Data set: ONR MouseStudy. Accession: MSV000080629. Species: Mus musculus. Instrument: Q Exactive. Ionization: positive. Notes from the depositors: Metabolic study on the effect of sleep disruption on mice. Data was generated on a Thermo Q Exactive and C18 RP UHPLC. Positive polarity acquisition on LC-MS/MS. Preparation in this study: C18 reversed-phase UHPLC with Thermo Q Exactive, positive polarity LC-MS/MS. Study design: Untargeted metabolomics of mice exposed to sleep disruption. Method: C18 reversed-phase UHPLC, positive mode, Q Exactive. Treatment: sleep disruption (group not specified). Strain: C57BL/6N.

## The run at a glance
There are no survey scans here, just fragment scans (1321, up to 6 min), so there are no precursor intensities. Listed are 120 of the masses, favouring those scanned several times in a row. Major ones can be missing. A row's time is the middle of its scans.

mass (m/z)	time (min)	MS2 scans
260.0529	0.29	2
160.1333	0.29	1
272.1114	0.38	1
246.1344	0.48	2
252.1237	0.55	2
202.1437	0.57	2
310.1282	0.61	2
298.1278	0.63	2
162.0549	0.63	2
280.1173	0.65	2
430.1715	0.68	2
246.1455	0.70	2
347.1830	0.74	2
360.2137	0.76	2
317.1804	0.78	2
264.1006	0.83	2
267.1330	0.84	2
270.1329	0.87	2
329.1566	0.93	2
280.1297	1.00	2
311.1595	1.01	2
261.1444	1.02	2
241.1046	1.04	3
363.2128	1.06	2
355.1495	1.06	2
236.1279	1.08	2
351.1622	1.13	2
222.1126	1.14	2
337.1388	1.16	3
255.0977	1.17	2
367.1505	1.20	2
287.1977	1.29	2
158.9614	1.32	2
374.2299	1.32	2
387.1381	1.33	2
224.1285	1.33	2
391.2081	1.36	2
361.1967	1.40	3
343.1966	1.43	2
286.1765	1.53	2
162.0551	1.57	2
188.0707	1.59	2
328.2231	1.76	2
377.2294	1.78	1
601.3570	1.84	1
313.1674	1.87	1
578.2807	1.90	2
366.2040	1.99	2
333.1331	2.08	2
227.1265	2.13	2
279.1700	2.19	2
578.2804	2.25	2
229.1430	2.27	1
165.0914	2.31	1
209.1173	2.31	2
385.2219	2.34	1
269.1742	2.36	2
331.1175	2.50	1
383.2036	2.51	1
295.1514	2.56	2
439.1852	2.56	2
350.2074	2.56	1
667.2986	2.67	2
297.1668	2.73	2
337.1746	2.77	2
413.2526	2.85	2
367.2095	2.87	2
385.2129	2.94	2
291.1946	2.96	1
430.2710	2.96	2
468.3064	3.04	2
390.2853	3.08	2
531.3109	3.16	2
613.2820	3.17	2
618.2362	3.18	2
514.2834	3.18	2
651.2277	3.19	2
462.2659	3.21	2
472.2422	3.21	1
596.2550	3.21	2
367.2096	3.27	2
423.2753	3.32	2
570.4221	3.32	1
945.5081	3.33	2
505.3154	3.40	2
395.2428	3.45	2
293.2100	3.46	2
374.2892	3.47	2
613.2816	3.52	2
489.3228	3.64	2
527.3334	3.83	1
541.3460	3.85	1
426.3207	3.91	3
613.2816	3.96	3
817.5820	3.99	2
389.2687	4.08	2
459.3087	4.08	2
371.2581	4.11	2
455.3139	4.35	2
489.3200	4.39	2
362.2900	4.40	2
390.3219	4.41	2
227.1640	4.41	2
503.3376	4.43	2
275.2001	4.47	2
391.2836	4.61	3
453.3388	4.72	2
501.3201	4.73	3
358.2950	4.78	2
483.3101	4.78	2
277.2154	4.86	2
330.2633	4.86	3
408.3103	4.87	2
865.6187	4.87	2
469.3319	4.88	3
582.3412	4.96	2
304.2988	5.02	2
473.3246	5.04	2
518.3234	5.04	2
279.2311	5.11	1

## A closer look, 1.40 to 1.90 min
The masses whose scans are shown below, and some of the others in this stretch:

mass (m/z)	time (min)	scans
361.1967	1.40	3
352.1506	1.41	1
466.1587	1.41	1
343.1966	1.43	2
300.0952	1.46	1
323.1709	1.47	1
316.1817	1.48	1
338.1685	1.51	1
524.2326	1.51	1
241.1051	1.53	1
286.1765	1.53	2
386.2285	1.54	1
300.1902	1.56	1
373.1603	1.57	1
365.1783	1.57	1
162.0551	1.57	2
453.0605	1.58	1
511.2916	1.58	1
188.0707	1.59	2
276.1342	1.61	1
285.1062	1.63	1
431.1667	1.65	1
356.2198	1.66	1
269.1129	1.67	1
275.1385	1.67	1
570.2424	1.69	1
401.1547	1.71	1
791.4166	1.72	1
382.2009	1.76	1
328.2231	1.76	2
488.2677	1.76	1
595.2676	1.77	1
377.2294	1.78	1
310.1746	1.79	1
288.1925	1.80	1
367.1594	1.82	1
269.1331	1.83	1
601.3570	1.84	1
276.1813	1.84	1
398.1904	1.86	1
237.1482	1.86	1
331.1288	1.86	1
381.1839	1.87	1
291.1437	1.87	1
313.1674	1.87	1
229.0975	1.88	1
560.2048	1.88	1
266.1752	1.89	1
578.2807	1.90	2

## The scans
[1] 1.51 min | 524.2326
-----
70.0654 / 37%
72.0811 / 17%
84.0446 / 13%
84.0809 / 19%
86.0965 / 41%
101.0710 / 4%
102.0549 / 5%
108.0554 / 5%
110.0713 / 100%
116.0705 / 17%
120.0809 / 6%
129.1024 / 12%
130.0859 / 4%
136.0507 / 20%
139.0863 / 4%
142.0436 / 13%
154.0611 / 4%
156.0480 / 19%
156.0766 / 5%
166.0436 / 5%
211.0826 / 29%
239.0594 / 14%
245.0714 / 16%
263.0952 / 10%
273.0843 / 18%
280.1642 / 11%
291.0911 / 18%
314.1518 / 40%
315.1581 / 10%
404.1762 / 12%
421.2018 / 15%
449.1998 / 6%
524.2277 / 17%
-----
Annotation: Small ions: 120.0809 C8H10N+, 116.0705 C5H10NO2+, 102.0549 C4H8NO2+, 86.0965 C5H12N+, 84.0809 C5H10N+, 84.0446 C4H6NO+, 72.0811 C4H10N+, 70.0654 C4H8N+.

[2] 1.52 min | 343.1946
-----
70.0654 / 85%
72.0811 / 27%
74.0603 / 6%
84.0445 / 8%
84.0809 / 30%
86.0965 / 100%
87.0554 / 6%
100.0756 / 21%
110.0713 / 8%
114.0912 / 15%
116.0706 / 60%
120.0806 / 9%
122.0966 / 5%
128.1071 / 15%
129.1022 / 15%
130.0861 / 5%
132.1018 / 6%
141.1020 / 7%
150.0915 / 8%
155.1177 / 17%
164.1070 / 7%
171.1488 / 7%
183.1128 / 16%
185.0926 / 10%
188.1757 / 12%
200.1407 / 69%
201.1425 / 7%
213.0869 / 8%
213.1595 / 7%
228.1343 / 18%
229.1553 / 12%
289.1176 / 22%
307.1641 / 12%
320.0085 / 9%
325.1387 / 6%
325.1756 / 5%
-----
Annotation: Likely formula C15H26N4O5 ([M+H]+, ion C15H27N4O5+). Likely class: Carboxylic acids and derivatives.
Peaks:
- m/z 229.1553 C11H21N2O3+
- m/z 228.1343 C10H18N3O3+
- m/z 213.1595 C11H21N2O2+
- m/z 213.0869 C9H13N2O4+
- m/z 188.1757 C9H22N3O+
- m/z 185.0926 C8H13N2O3+
- m/z 183.1128 C9H15N2O2+
- m/z 171.1488 C9H19N2O+
- m/z 164.1070 C10H14NO+
- m/z 155.1177 C8H15N2O+
- m/z 150.0915 C9H12NO+
- m/z 141.1020 C7H13N2O+
- m/z 132.1018 C6H14NO2+
- m/z 130.0861 C6H12NO2+
- m/z 129.1022 C6H13N2O+
- m/z 128.1071 C7H14NO+
- m/z 122.0966 C8H12N+
- m/z 120.0806 C8H10N+
- m/z 116.0706 C5H10NO2+
- m/z 114.0912 C6H12NO+
- m/z 110.0713 C5H8N3+
- m/z 100.0756 C5H10NO+
- m/z 87.0554 C3H7N2O+
- m/z 86.0965 C5H12N+
- m/z 84.0809 C5H10N+
- m/z 84.0445 C4H6NO+
- m/z 74.0603 C3H8NO+
- m/z 72.0811 C4H10N+
- m/z 70.0654 C4H8N+
Candidates for C15H26N4O5 [M+H]+, with the chance of each:
- Asn-Ile-Pro, CCC(C)C(NC(=O)C(N)CC(N)=O)C(=O)N1CCCC1C(=O)O: 0.14
- Asn-Leu-Pro, CC(C)CC(NC(=O)C(N)CC(N)=O)C(=O)N1CCCC1C(=O)O: 0.03
- none of these: 0.83

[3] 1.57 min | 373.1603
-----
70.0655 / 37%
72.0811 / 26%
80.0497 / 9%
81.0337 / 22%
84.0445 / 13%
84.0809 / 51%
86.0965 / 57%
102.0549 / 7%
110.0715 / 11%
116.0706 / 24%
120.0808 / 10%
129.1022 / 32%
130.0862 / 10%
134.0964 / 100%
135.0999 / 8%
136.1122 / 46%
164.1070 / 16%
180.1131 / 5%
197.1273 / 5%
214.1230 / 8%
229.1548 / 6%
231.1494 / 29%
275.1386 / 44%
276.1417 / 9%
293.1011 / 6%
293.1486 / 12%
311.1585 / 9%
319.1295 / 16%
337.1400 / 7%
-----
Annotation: Tentative composition C16H25N2O8+.
Peaks:
- m/z 337.1400 C16H21N2O6+ (loss of 2 H2O)
- m/z 319.1295 C16H19N2O5+ (loss of 3 H2O)
- m/z 311.1585 C15H23N2O5+ (loss of CH2O3)
- m/z 293.1486 C15H21N2O4+ (loss of CH4O4)
- m/z 293.1011 C15H17O6+
- m/z 275.1386 C15H19N2O3+
- m/z 231.1494 C14H19N2O+
- m/z 229.1548 C11H21N2O3+
- m/z 214.1230 C14H16NO+
- m/z 197.1273 C10H17N2O2+
- m/z 164.1070 C10H14NO+
- m/z 136.1122 C9H14N+
- m/z 134.0964 C9H12N+
- m/z 130.0862 C6H12NO2+
- m/z 129.1022 C6H13N2O+
- m/z 120.0808 C8H10N+
- m/z 116.0706 C5H10NO2+
- m/z 102.0549 C4H8NO2+
- m/z 86.0965 C5H12N+
- m/z 84.0809 C5H10N+
- m/z 84.0445 C4H6NO+
- m/z 81.0337 C5H5O+
- m/z 80.0497 C5H6N+
- m/z 72.0811 C4H10N+
- m/z 70.0655 C4H8N+

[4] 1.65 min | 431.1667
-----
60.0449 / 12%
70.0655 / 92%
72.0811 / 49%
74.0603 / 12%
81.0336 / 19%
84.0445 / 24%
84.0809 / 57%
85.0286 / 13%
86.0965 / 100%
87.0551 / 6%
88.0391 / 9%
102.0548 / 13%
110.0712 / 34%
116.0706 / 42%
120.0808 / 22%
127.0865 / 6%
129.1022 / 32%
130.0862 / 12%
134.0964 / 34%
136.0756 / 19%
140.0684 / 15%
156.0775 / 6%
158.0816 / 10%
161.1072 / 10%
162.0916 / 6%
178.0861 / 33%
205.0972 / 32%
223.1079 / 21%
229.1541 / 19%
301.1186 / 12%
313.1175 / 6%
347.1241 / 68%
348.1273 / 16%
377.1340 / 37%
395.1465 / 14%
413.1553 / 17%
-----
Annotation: Losses from the precursor: H2O to 413.1553, 2 H2O to 395.1465, 3 H2O to 377.1340. Formula candidates: C18H27N2O10+ 0.54; C19H23N6O6+ 0.23. The first would be C18H26N2O10 as [M+H]+. Assuming C18H27N2O10+: peaks explained: 413.1553 C18H25N2O9+, 395.1465 C18H23N2O8+, 377.1340 C18H21N2O7+, 347.1241 C17H19N2O6+, 313.1175 C17H17N2O4+, 301.1186 C16H17N2O4+, 229.1541 C11H21N2O3+, 223.1079 C11H15N2O3+, 205.0972 C11H13N2O2+, 178.0861 C10H12NO2+, 162.0916 C10H12NO+, 161.1072 C10H13N2+, 158.0816 C7H12NO3+, 136.0756 C8H10NO+, 134.0964 C9H12N+, 130.0862 C6H12NO2+, 129.1022 C6H13N2O+, 127.0865 C6H11N2O+, 120.0808 C8H10N+, 116.0706 C5H10NO2+, 102.0548 C4H8NO2+, 88.0391 C3H6NO2+, 87.0551 C3H7N2O+, 86.0965 C5H12N+, 85.0286 C4H5O2+, 84.0809 C5H10N+, 84.0445 C4H6NO+, 81.0336 C5H5O+, 74.0603 C3H8NO+, 72.0811 C4H10N+, 70.0655 C4H8N+, 60.0449 C2H6NO+.

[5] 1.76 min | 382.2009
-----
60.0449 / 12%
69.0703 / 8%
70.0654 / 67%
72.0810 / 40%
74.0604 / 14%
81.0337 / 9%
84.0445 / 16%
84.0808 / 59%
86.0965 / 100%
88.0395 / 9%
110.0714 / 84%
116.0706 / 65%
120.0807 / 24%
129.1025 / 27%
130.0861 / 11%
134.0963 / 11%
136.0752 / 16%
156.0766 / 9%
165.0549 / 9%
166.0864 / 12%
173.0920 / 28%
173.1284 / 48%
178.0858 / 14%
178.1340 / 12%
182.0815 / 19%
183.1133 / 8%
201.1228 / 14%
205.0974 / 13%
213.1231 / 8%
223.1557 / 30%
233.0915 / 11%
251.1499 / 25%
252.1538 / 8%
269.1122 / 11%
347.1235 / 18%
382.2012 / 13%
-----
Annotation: Small ions: 134.0963 C9H12N+, 120.0807 C8H10N+, 116.0706 C5H10NO2+, 88.0395 C3H6NO2+, 86.0965 C5H12N+, 84.0808 C5H10N+, 84.0445 C4H6NO+, 74.0604 C3H8NO+, 72.0810 C4H10N+, 70.0654 C4H8N+, 69.0703 C5H9+, 60.0449 C2H6NO+.

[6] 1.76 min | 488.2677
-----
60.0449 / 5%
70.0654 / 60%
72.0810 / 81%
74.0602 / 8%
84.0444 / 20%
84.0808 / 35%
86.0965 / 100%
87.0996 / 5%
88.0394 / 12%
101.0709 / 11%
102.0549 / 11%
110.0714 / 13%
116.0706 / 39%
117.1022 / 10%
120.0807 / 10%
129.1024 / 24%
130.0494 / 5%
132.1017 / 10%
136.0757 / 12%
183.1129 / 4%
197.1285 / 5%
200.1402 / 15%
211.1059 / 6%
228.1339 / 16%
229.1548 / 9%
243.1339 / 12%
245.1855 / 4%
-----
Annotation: Likely formula C21H37N5O8 ([M+H]+, ion C21H38N5O8+). A better scan would help confirm this.
Peaks:
- m/z 245.1855 C12H25N2O3+
- m/z 243.1339 C11H19N2O4+
- m/z 229.1548 C11H21N2O3+
- m/z 228.1339 C10H18N3O3+
- m/z 200.1402 C9H18N3O2+
- m/z 197.1285 C10H17N2O2+
- m/z 183.1129 C9H15N2O2+
- m/z 136.0757 C8H10NO+
- m/z 132.1017 C6H14NO2+
- m/z 130.0494 C5H8NO3+
- m/z 129.1024 C6H13N2O+
- m/z 120.0807 C8H10N+
- m/z 117.1022 C5H13N2O+
- m/z 116.0706 C5H10NO2+
- m/z 110.0714 C5H8N3+
- m/z 102.0549 C4H8NO2+
- m/z 101.0709 C4H9N2O+
- m/z 88.0394 C3H6NO2+
- m/z 86.0965 C5H12N+
- m/z 84.0808 C5H10N+
- m/z 84.0444 C4H6NO+
- m/z 74.0602 C3H8NO+
- m/z 72.0810 C4H10N+
- m/z 70.0654 C4H8N+
- m/z 60.0449 C2H6NO+
Candidates for C21H37N5O8 [M+H]+, with the chance of each:
- CC(C)CC(NC(=O)C(CCC(=O)O)NC(=O)C(CCC(N)=O)NC(=O)C(N)C(C)C)C(=O)O (in silico): 0.07
- CCC(C)C(NC(=O)C(CCC(=O)O)NC(=O)C(CCC(N)=O)NC(=O)C(N)C(C)C)C(=O)O (in silico): 0.03
- none of these: 0.90

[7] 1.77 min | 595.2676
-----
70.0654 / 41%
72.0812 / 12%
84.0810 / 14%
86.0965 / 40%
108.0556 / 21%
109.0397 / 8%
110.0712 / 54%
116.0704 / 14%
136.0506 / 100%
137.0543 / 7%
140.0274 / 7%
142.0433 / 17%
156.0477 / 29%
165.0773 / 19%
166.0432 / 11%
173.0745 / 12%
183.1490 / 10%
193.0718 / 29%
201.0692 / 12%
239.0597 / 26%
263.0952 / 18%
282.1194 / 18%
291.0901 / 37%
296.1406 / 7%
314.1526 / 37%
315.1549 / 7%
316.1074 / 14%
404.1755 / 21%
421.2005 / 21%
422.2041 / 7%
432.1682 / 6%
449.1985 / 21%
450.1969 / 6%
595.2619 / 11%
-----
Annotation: Small ions: 116.0704 C5H10NO2+, 86.0965 C5H12N+, 84.0810 C5H10N+, 72.0812 C4H10N+, 70.0654 C4H8N+.

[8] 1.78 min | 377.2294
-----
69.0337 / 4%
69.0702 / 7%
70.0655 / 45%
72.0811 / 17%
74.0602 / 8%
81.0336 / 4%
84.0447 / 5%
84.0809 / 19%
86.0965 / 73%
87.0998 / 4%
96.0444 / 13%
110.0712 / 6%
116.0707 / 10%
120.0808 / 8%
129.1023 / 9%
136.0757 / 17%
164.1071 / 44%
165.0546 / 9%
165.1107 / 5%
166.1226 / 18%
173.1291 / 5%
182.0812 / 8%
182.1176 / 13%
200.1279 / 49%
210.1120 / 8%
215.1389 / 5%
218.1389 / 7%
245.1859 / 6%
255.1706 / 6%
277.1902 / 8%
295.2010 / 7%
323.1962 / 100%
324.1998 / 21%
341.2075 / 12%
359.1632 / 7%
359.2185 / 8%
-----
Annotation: Likely formula C17H32N2O7 ([M+H]+, ion C17H33N2O7+).
Peaks:
- m/z 359.2185 C17H31N2O6+ (loss of H2O)
- m/z 341.2075 C17H29N2O5+ (loss of 2 H2O)
- m/z 323.1962 C17H27N2O4+ (loss of 3 H2O)
- m/z 295.2010 C16H27N2O3+
- m/z 277.1902 C16H25N2O2+
- m/z 255.1706 C13H23N2O3+
- m/z 245.1859 C12H25N2O3+
- m/z 218.1389 C10H20NO4+
- m/z 215.1389 C10H19N2O3+
- m/z 200.1279 C10H18NO3+
- m/z 182.1176 C10H16NO2+
- m/z 182.0812 C9H12NO3+
- m/z 173.1291 C8H17N2O2+
- m/z 166.1226 C10H16NO+
- m/z 165.0546 C9H9O3+
- m/z 164.1071 C10H14NO+
- m/z 136.0757 C8H10NO+
- m/z 129.1023 C6H13N2O+
- m/z 120.0808 C8H10N+
- m/z 116.0707 C5H10NO2+
- m/z 96.0444 C5H6NO+
- m/z 86.0965 C5H12N+
- m/z 84.0809 C5H10N+
- m/z 84.0447 C4H6NO+
- m/z 81.0336 C5H5O+
- m/z 74.0602 C3H8NO+
- m/z 72.0811 C4H10N+
- m/z 70.0655 C4H8N+
- m/z 69.0702 C5H9+
- m/z 69.0337 C4H5O+

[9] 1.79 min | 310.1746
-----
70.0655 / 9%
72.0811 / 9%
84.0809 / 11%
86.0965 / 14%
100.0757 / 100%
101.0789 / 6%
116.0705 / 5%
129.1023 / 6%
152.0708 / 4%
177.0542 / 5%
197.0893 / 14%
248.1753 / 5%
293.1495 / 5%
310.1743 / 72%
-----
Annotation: Tentative composition C13H25N3NaO4+.
Peaks:
- m/z 310.1743 precursor
- m/z 197.0893 C7H14N2NaO3+
- m/z 152.0708 C8H10NO2+
- m/z 129.1023 C6H13N2O+
- m/z 116.0705 C5H10NO2+
- m/z 100.0757 C5H10NO+
- m/z 86.0965 C5H12N+
- m/z 84.0809 C5H10N+
- m/z 72.0811 C4H10N+
- m/z 70.0655 C4H8N+

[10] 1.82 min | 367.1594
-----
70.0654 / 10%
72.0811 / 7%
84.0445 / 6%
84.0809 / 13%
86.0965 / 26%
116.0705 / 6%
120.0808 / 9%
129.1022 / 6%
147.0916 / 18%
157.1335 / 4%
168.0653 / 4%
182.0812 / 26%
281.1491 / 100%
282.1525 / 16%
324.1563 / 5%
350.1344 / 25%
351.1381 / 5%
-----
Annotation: Tentative composition C16H23N4O6+. A better scan would help confirm this.
Peaks:
- m/z 350.1344 C16H20N3O6+ (loss of NH3)
- m/z 324.1563 C15H22N3O5+ (loss of HNCO)
- m/z 281.1491 C14H21N2O4+ (loss of C2H2N2O2)
- m/z 182.0812 C9H12NO3+
- m/z 168.0653 C8H10NO3+
- m/z 157.1335 C8H17N2O+
- m/z 147.0916 C9H11N2+
- m/z 129.1022 C6H13N2O+
- m/z 120.0808 C8H10N+
- m/z 116.0705 C5H10NO2+
- m/z 86.0965 C5H12N+
- m/z 84.0809 C5H10N+
- m/z 84.0445 C4H6NO+
- m/z 72.0811 C4H10N+
- m/z 70.0654 C4H8N+

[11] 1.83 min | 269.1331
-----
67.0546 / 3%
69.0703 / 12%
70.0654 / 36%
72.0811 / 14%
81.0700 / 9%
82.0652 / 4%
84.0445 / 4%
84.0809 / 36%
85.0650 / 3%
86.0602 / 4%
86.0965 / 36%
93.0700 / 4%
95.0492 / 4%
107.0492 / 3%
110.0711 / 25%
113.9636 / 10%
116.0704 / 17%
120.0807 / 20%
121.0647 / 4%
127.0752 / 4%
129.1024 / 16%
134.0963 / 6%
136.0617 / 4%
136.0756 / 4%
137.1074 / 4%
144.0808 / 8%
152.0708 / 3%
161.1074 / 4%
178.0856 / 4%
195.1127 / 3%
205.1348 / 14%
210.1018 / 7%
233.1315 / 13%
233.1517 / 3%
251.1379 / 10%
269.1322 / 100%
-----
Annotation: Small ions: 137.1074 C8H13N2+, 134.0963 C9H12N+, 120.0807 C8H10N+, 116.0704 C5H10NO2+, 93.0700 C7H9+, 86.0965 C5H12N+, 86.0602 C4H8NO+, 84.0809 C5H10N+, 84.0445 C4H6NO+, 82.0652 C5H8N+, 81.0700 C6H9+, 72.0811 C4H10N+, 70.0654 C4H8N+, 69.0703 C5H9+, 67.0546 C5H7+.

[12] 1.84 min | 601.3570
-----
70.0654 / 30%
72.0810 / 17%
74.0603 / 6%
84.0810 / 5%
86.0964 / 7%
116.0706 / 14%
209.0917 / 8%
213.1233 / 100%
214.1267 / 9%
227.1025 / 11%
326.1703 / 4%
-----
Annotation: Tentative composition C27H49N6O9+.
Peaks:
- m/z 326.1703 C15H24N3O5+
- m/z 213.1233 C10H17N2O3+
- m/z 209.0917 C10H13N2O3+
- m/z 116.0706 C5H10NO2+
- m/z 86.0964 C5H12N+
- m/z 84.0810 C5H10N+
- m/z 74.0603 C3H8NO+
- m/z 72.0810 C4H10N+
- m/z 70.0654 C4H8N+

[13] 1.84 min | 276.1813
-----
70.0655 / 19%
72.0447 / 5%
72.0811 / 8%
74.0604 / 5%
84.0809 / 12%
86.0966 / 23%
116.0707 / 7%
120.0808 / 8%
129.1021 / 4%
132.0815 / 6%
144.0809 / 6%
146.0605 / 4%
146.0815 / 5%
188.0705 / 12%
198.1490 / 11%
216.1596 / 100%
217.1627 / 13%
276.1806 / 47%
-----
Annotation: Likely formula C13H25NO5 ([M+H]+, ion C13H26NO5+).
Peaks:
- m/z 276.1806 precursor
- m/z 216.1596 C11H22NO3+ (loss of C2H4O2)
- m/z 198.1490 C11H20NO2+ (loss of C2H6O3)
- m/z 146.0815 C6H12NO3+
- m/z 146.0605 C9H8NO+
- m/z 144.0809 C10H10N+
- m/z 132.0815 C9H10N+
- m/z 120.0808 C8H10N+
- m/z 116.0707 C5H10NO2+
- m/z 86.0966 C5H12N+
- m/z 84.0809 C5H10N+
- m/z 74.0604 C3H8NO+
- m/z 72.0811 C4H10N+
- m/z 72.0447 C3H6NO+
- m/z 70.0655 C4H8N+

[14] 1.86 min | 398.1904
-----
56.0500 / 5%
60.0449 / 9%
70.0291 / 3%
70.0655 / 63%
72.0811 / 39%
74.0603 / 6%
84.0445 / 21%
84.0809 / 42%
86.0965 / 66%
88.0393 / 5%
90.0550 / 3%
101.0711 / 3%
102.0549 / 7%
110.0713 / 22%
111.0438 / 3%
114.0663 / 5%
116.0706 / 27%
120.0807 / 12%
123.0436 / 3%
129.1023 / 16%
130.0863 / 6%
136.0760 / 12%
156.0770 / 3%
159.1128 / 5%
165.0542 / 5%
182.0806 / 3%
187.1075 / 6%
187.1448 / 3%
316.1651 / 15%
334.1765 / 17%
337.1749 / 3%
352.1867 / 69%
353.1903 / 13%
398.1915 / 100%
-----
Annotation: Tentative composition C18H28N3O7+.
Peaks:
- m/z 398.1915 precursor
- m/z 352.1867 C17H26N3O5+ (loss of CH2O2)
- m/z 337.1749 C17H25N2O5+ (loss of CH3NO2)
- m/z 334.1765 C17H24N3O4+ (loss of CH2O2 + H2O)
- m/z 316.1651 C17H22N3O3+
- m/z 187.1448 C9H19N2O2+
- m/z 187.1075 C8H15N2O3+
- m/z 182.0806 C9H12NO3+
- m/z 165.0542 C9H9O3+
- m/z 159.1128 C7H15N2O2+
- m/z 156.0770 C6H10N3O2+
- m/z 136.0760 C8H10NO+
- m/z 130.0863 C6H12NO2+
- m/z 129.1023 C6H13N2O+
- m/z 123.0436 C7H7O2+
- m/z 120.0807 C8H10N+
- m/z 116.0706 C5H10NO2+
- m/z 114.0663 C4H8N3O+
- m/z 111.0438 C6H7O2+
- m/z 110.0713 C5H8N3+
- m/z 102.0549 C4H8NO2+
- m/z 101.0711 C4H9N2O+
- m/z 90.0550 C3H8NO2+
- m/z 88.0393 C3H6NO2+
- m/z 86.0965 C5H12N+
- m/z 84.0809 C5H10N+
- m/z 84.0445 C4H6NO+
- m/z 74.0603 C3H8NO+
- m/z 72.0811 C4H10N+
- m/z 70.0655 C4H8N+
- m/z 70.0291 C3H4NO+
- m/z 60.0449 C2H6NO+
- m/z 56.0500 C3H6N+

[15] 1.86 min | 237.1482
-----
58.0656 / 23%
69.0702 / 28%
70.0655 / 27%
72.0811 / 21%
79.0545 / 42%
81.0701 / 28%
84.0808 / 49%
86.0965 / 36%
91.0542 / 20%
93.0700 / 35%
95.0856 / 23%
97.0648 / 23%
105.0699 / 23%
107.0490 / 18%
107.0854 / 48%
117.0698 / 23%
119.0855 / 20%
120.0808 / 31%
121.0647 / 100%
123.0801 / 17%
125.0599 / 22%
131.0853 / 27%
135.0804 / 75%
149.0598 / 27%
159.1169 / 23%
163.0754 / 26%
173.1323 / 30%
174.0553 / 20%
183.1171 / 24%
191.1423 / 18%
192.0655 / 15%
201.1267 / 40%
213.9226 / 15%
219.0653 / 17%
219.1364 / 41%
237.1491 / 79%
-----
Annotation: Losses from the precursor: 2 H2O to 201.1267, CH2O2 to 191.1423, 3 H2O to 183.1171, CH2O2 + H2O to 173.1323. Small ions: 173.1323 C13H17+, 159.1169 C12H15+, 131.0853 C10H11+, 119.0855 C9H11+, 117.0698 C9H9+, 107.0854 C8H11+, 105.0699 C8H9+, 95.0856 C7H11+, 93.0700 C7H9+, 91.0542 C7H7+, 86.0965 C5H12N+, 84.0808 C5H10N+, 81.0701 C6H9+, 79.0545 C6H7+, 72.0811 C4H10N+, 70.0655 C4H8N+, 69.0702 C5H9+, 58.0656 C3H8N+.

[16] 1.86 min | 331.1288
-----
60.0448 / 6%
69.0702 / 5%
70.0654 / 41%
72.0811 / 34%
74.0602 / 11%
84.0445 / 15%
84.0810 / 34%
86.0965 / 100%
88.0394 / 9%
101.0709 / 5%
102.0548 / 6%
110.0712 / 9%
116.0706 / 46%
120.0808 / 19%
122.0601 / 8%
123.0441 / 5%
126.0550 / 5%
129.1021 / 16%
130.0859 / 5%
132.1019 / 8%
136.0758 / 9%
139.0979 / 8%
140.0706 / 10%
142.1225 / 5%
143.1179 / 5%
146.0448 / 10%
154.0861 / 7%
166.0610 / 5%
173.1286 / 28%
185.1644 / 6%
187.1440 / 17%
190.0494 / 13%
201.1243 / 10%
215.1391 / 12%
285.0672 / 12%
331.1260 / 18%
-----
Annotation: Small ions: 120.0808 C8H10N+, 116.0706 C5H10NO2+, 102.0548 C4H8NO2+, 101.0709 C4H9N2O+, 88.0394 C3H6NO2+, 86.0965 C5H12N+, 84.0810 C5H10N+, 84.0445 C4H6NO+, 74.0602 C3H8NO+, 72.0811 C4H10N+, 70.0654 C4H8N+, 69.0702 C5H9+, 60.0448 C2H6NO+.

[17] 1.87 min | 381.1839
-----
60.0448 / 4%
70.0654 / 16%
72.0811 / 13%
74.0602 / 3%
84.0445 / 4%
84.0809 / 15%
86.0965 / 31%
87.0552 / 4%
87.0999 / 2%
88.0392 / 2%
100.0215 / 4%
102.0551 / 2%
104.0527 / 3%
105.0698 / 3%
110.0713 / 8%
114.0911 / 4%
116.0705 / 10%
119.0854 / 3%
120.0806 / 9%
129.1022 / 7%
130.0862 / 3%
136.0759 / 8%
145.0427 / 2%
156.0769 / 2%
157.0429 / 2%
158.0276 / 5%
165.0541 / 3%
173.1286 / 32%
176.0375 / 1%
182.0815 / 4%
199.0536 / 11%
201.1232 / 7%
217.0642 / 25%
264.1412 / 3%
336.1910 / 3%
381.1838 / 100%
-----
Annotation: Small ions: 120.0806 C8H10N+, 119.0854 C9H11+, 116.0705 C5H10NO2+, 105.0698 C8H9+, 102.0551 C4H8NO2+, 88.0392 C3H6NO2+, 87.0552 C3H7N2O+, 86.0965 C5H12N+, 84.0809 C5H10N+, 84.0445 C4H6NO+, 74.0602 C3H8NO+, 72.0811 C4H10N+, 70.0654 C4H8N+, 60.0448 C2H6NO+. Formula candidates: C19H29N2O4S+ 0.27.

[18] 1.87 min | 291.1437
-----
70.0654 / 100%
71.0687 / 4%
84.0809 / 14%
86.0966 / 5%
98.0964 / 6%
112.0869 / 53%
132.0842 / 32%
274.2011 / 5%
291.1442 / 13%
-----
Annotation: Small ions: 98.0964 C6H12N+, 86.0966 C5H12N+, 84.0809 C5H10N+, 70.0654 C4H8N+.

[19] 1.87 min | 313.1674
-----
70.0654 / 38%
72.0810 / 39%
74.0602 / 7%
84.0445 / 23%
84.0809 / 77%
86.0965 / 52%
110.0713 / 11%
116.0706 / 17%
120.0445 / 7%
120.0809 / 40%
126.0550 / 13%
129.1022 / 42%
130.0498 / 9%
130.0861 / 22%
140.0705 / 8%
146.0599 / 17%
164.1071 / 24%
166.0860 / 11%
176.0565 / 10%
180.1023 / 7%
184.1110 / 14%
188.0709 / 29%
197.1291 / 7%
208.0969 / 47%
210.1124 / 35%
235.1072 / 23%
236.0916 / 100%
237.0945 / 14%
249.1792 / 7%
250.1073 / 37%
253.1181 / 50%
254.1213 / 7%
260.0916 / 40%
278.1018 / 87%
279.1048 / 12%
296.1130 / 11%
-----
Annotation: Small ions: 120.0809 C8H10N+, 116.0706 C5H10NO2+, 86.0965 C5H12N+, 84.0809 C5H10N+, 84.0445 C4H6NO+, 74.0602 C3H8NO+, 72.0810 C4H10N+, 70.0654 C4H8N+.

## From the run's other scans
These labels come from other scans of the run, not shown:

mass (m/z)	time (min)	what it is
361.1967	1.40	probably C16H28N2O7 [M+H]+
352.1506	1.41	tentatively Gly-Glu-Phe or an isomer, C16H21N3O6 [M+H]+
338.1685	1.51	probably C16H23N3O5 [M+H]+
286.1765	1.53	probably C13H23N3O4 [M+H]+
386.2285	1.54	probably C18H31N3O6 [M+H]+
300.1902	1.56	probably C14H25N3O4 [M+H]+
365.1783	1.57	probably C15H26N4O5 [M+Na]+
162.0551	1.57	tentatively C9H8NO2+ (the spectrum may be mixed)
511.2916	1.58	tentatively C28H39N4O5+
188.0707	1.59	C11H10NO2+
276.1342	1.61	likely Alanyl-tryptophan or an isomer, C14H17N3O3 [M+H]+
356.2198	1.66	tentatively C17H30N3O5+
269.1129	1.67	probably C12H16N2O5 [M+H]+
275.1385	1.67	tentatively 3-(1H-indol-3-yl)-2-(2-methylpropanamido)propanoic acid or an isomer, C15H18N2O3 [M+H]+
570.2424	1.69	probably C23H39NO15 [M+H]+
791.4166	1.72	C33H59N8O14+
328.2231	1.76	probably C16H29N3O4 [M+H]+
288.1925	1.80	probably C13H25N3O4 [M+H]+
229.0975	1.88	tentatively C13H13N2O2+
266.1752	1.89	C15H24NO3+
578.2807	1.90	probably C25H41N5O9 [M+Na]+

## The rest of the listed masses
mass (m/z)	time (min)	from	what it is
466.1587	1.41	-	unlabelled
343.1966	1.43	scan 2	probably C15H26N4O5 [M+H]+
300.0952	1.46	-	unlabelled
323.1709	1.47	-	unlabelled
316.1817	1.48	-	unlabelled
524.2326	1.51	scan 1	unlabelled
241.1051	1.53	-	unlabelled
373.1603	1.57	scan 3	tentatively C16H25N2O8+
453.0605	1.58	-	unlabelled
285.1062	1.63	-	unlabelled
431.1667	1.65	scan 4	unlabelled
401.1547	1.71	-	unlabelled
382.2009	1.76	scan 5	unlabelled
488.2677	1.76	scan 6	probably C21H37N5O8 [M+H]+
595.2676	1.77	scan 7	unlabelled
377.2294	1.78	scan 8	probably C17H32N2O7 [M+H]+
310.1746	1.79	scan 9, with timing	probably [M+Na]+ of the molecule that gives 288.1925 (C13H25N3O4)
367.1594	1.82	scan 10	tentatively C16H23N4O6+
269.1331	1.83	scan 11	unlabelled
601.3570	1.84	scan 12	tentatively C27H49N6O9+
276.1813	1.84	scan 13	probably C13H25NO5 [M+H]+
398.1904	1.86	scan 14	tentatively C18H28N3O7+
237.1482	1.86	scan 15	unlabelled
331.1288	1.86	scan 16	unlabelled
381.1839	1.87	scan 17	unlabelled
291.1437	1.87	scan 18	unlabelled
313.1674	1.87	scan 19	unlabelled
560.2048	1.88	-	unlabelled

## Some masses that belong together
- At 1.80 min, 2 masses probably come from one molecule, C13H25N3O4: 288.1925 [M+H]+ and 310.1746 [M+Na]+.